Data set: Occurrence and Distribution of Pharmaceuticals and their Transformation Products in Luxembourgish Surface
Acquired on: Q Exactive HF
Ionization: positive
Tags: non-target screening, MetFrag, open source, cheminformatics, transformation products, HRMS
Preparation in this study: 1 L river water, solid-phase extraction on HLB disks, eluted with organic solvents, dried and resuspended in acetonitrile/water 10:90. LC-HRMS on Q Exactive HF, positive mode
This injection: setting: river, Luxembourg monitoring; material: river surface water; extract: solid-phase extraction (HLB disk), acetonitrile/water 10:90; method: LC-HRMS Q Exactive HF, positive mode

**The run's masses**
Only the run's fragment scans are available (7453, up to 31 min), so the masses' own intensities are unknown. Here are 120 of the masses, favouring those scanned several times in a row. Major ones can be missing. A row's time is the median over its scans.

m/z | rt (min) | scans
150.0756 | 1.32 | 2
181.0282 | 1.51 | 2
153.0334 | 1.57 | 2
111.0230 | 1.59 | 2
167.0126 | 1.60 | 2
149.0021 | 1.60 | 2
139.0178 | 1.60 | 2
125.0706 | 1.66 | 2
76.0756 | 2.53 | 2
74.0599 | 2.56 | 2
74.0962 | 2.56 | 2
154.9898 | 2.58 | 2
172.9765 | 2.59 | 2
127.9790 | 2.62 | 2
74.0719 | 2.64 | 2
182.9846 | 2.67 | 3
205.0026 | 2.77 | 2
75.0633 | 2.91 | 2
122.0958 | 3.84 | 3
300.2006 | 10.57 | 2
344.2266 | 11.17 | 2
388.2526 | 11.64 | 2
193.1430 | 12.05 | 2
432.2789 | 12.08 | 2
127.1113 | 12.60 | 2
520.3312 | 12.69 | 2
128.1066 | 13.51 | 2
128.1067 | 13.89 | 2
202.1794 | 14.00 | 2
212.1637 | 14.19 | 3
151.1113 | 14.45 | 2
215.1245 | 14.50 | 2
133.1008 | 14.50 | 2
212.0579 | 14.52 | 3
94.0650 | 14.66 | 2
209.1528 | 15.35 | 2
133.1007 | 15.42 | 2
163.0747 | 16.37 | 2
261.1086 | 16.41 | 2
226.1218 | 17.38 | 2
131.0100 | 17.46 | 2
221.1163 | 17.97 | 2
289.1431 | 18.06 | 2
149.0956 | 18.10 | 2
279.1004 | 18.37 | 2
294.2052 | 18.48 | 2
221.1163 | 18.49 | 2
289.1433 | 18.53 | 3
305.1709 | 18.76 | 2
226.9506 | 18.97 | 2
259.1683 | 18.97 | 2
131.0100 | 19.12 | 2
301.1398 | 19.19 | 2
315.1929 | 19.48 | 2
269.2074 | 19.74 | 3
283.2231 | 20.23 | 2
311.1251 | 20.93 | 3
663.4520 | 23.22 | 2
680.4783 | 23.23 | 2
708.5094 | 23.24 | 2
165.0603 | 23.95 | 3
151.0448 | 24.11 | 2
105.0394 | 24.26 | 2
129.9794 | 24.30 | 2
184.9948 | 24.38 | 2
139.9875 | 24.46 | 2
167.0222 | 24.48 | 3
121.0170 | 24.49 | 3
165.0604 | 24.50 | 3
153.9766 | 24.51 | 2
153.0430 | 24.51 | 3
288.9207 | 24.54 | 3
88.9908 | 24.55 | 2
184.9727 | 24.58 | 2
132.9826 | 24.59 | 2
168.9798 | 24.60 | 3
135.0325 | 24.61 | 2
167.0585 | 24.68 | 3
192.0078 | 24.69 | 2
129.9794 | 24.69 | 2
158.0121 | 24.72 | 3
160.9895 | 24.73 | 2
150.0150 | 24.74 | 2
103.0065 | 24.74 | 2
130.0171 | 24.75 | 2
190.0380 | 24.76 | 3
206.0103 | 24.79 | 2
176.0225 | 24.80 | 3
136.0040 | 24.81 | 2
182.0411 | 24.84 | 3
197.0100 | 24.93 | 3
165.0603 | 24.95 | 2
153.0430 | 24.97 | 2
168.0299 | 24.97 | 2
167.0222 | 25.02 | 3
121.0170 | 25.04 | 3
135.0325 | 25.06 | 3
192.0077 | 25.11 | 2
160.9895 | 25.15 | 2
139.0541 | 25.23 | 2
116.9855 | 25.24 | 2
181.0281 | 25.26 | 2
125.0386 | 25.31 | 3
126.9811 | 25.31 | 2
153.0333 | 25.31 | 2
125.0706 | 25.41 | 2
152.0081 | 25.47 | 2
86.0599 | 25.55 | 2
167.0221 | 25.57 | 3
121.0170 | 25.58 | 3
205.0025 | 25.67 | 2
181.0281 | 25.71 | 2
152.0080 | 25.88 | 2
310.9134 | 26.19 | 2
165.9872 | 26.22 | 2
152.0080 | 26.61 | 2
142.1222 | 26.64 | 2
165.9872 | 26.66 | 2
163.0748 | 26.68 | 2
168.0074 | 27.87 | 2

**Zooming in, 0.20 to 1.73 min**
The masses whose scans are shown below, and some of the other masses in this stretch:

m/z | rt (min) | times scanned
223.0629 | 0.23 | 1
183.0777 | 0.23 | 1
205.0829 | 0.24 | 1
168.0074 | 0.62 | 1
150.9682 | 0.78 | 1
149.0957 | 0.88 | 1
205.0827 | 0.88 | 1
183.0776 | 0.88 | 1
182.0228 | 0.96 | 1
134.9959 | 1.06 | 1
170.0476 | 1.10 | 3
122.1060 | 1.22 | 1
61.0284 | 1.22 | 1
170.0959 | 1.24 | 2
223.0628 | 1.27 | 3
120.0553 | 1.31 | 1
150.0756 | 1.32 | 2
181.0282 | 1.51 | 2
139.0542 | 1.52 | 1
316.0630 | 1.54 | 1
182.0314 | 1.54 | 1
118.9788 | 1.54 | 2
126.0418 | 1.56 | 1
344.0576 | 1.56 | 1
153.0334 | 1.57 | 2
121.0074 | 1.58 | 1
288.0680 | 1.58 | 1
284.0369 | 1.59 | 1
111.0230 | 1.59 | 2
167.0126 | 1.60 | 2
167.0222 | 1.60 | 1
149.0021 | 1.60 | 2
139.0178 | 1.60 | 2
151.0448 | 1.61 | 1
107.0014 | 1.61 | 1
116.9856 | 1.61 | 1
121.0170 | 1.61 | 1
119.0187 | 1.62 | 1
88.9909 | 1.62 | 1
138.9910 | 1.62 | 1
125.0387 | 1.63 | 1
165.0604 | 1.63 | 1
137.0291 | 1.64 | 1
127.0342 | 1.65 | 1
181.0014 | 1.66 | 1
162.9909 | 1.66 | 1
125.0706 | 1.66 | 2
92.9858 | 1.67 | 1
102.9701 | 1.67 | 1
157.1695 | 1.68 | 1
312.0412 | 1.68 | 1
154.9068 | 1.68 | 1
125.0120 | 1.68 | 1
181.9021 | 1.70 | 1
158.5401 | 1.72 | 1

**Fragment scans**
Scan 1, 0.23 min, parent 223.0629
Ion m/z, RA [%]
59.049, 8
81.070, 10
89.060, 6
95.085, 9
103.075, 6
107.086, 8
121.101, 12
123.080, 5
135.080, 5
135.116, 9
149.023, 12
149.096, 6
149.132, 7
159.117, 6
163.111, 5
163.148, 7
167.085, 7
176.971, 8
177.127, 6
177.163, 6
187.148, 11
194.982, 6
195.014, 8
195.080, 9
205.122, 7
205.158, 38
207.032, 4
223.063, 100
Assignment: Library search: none. No confident formula. Small ions: 135.080 C9H11O+, 107.086 C8H11+, 103.075 C5H11O2+, 95.085 C7H11+, 89.060 C4H9O2+, 81.070 C6H9+, 59.049 C3H7O+.

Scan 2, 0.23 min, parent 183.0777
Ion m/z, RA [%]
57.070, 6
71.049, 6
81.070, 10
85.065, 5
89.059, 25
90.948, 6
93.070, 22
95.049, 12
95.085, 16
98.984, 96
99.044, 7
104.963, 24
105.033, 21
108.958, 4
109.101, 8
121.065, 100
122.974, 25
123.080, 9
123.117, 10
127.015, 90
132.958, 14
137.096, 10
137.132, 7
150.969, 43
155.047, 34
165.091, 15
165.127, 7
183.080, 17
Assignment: The ion is C6H16O4P+.

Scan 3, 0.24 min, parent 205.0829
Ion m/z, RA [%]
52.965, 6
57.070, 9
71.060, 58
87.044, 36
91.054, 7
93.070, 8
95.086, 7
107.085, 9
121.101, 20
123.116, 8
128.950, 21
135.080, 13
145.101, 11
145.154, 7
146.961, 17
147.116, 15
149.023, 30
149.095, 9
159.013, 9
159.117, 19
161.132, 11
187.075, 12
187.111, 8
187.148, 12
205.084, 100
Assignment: The ion is C10H14NaO3+. Another ion of the same compound would help confirm this.

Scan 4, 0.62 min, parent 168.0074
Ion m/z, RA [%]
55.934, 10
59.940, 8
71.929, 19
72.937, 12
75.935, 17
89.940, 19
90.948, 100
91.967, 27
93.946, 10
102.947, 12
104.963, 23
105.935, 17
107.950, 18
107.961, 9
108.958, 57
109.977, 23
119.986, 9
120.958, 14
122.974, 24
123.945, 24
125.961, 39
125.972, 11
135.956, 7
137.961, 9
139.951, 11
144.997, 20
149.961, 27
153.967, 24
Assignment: Reads as inorganic or metal-containing ion.

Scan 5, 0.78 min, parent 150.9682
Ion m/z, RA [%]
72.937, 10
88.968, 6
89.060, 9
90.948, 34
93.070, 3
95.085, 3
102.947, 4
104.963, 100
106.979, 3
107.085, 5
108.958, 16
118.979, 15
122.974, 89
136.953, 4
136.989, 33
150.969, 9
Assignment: Reads as inorganic or metal-containing ion.

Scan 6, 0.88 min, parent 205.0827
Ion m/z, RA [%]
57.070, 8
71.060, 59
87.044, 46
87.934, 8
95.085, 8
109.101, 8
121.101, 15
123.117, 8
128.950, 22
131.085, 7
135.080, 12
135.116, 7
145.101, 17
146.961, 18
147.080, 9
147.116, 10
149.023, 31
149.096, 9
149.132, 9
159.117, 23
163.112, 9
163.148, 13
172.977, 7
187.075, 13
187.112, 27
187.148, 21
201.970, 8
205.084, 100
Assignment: The ion is C10H14NaO3+. Another ion of the same compound would help confirm this.

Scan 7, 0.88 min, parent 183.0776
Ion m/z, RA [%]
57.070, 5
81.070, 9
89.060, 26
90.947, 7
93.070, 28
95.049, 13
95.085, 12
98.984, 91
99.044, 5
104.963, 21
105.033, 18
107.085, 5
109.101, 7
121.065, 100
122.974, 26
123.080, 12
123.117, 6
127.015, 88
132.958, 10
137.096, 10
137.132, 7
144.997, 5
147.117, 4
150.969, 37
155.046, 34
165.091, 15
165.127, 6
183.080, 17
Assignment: The ion is C6H16O4P+.

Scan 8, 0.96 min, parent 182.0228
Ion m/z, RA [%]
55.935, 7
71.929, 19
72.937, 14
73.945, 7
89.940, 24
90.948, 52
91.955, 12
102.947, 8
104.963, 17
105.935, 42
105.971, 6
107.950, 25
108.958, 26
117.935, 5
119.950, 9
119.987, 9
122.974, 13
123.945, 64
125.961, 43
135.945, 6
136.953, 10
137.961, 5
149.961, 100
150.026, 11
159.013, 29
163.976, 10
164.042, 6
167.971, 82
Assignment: Reads as inorganic or metal-containing ion.

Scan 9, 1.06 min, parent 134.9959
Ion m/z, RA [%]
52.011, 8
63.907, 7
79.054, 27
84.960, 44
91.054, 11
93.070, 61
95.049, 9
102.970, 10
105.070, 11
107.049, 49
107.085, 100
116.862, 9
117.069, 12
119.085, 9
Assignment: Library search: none. No confident formula.

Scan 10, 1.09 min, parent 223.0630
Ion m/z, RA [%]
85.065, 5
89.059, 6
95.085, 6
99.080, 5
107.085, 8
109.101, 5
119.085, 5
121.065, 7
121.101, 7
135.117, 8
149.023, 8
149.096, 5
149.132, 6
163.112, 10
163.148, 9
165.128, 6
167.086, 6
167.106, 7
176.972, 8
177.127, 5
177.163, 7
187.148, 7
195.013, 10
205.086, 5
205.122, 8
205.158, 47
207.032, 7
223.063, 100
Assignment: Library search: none. No confident formula. Small ions: 121.065 C8H9O+, 119.085 C9H11+, 107.085 C8H11+, 95.085 C7H11+, 89.059 C4H9O2+, 85.065 C5H9O+.

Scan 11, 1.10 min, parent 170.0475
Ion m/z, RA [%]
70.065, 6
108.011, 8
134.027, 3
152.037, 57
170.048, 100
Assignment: Tentatively 2-(2-hydroxyethylamino)ethanesulfonic acid, O=S(=O)(O)CCNCCO (C4H11NO4S, [M+H]+). Likely class: Organic sulfonic acids and derivatives.
Peaks:
170.048: C4H12NO4S+ precursor
152.037: C4H10NO3S+ (loss of H2O)
134.027: C4H8NO2S+ (loss of 2 H2O)
108.011: C2H6NO2S+ (loss of C2H6O2)
70.065: C4H8N+
Chance of each structure for C4H11NO4S [M+H]+:
2-(2-hydroxyethylamino)ethanesulfonic acid, O=S(=O)(O)CCNCCO (0.58)
none of these (0.42)

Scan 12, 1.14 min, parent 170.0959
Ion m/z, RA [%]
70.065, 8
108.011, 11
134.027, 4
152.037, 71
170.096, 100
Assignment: Reads as calcium adduct ion (CaC6H16N3+).

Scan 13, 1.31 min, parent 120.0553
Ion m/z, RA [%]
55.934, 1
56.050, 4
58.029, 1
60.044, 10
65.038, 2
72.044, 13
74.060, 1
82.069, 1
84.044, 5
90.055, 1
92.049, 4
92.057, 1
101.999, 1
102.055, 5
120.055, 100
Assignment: The ion is C6H6N3+.

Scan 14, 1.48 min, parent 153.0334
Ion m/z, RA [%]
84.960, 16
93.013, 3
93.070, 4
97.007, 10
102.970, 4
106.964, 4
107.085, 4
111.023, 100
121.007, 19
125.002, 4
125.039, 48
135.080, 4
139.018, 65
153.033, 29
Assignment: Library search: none. No confident formula. Precursor loses CO to 125.039, CH4O to 121.007, C2H2O to 111.023.

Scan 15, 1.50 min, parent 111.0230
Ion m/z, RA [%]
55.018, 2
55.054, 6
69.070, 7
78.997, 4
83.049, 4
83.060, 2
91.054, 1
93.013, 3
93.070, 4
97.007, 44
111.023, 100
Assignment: The ion is C9H3+. May be an in-source fragment.

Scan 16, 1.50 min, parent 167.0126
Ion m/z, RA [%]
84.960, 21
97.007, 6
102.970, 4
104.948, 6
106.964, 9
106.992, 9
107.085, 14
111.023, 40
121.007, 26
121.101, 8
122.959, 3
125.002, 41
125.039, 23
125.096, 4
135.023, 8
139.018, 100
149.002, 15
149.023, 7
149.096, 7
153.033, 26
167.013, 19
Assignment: Reads as calcium adduct ion (CaC5H7N2O2+).

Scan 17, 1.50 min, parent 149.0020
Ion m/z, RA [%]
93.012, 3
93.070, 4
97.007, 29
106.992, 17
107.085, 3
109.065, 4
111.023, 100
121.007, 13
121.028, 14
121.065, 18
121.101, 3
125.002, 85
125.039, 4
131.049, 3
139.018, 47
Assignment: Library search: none. No confident formula. Precursor loses CO to 121.007, C2H2O to 106.992.

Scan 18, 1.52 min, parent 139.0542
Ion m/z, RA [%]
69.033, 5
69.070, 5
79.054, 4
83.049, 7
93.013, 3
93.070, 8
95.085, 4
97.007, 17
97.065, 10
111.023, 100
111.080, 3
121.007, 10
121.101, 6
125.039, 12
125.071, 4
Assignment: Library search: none. Formula candidates: C11H7+ 0.58. Precursor loses C2H4 to 111.023, C3H6 to 97.007.

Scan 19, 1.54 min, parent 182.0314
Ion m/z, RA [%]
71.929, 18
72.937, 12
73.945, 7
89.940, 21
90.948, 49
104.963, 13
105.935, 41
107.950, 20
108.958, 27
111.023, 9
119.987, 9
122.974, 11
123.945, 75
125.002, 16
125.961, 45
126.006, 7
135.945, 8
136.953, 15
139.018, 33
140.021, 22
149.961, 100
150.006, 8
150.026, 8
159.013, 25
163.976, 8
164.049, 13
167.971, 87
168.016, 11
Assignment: Reads as inorganic or metal-containing ion.

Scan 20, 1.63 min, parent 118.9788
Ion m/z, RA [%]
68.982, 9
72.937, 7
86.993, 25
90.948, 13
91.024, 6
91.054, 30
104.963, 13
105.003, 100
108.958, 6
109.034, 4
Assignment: Reads as iron adduct ion (FeC2H7O2+). This scan alone may not settle the call.

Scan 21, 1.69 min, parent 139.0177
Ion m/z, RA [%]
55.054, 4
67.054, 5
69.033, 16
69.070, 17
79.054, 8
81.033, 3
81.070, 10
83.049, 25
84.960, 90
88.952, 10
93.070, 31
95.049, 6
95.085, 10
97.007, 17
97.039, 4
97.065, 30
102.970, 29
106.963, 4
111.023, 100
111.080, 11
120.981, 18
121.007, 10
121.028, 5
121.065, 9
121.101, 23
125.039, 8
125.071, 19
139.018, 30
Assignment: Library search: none. No confident formula. Precursor loses CO to 111.023, C2H2O to 97.007.

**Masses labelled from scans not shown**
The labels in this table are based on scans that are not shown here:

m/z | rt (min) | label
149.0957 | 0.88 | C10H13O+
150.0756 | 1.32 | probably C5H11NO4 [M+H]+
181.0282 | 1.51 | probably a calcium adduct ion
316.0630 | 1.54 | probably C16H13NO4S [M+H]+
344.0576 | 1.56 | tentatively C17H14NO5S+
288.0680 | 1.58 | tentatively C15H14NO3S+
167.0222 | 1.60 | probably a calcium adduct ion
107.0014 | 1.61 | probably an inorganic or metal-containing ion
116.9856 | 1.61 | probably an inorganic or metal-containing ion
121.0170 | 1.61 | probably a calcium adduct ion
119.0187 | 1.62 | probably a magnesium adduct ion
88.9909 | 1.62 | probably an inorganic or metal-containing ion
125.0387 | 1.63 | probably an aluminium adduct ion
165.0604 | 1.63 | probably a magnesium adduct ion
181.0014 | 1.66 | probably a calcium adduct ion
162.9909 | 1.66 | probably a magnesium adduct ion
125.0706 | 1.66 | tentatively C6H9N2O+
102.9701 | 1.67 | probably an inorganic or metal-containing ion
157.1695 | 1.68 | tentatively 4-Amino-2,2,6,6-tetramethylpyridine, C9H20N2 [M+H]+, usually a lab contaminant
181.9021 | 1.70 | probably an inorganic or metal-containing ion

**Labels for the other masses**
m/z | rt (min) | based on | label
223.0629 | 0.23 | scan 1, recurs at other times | unlabelled (perhaps background, or a peak's tail)
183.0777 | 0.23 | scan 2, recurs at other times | probably C6H16O4P+ (perhaps background, or a peak's tail)
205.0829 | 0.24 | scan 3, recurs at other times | probably C10H14NaO3+ (perhaps background, or a peak's tail)
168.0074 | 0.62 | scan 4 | probably an inorganic or metal-containing ion
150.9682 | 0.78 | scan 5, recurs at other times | probably an inorganic or metal-containing ion (perhaps background, or a peak's tail)
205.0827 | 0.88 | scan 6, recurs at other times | probably C10H14NaO3+ (perhaps background, or a peak's tail)
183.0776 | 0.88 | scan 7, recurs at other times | probably C6H16O4P+ (perhaps background, or a peak's tail)
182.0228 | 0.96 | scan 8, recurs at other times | probably an inorganic or metal-containing ion (perhaps background, or a peak's tail)
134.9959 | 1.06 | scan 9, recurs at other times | unlabelled (perhaps background, or a peak's tail)
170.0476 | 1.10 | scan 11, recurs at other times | tentatively 2-(2-hydroxyethylamino)ethanesulfonic acid, C4H11NO4S [M+H]+ (perhaps background, or a peak's tail)
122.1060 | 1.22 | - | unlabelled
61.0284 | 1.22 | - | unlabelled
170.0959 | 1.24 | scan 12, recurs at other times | probably a calcium adduct ion (perhaps background, or a peak's tail)
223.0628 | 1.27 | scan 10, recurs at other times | unlabelled (perhaps background, or a peak's tail)
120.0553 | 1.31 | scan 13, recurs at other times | probably C6H6N3+ (perhaps background, or a peak's tail)
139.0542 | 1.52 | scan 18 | unlabelled
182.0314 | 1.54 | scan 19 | probably an inorganic or metal-containing ion
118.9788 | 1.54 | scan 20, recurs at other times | probably an iron adduct ion (perhaps background, or a peak's tail)
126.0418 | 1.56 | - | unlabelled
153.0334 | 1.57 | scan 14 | unlabelled
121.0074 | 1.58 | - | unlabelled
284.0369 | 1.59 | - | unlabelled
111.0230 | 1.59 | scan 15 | probably C9H3+
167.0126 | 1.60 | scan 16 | probably a calcium adduct ion
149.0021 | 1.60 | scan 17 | unlabelled
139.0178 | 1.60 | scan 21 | unlabelled
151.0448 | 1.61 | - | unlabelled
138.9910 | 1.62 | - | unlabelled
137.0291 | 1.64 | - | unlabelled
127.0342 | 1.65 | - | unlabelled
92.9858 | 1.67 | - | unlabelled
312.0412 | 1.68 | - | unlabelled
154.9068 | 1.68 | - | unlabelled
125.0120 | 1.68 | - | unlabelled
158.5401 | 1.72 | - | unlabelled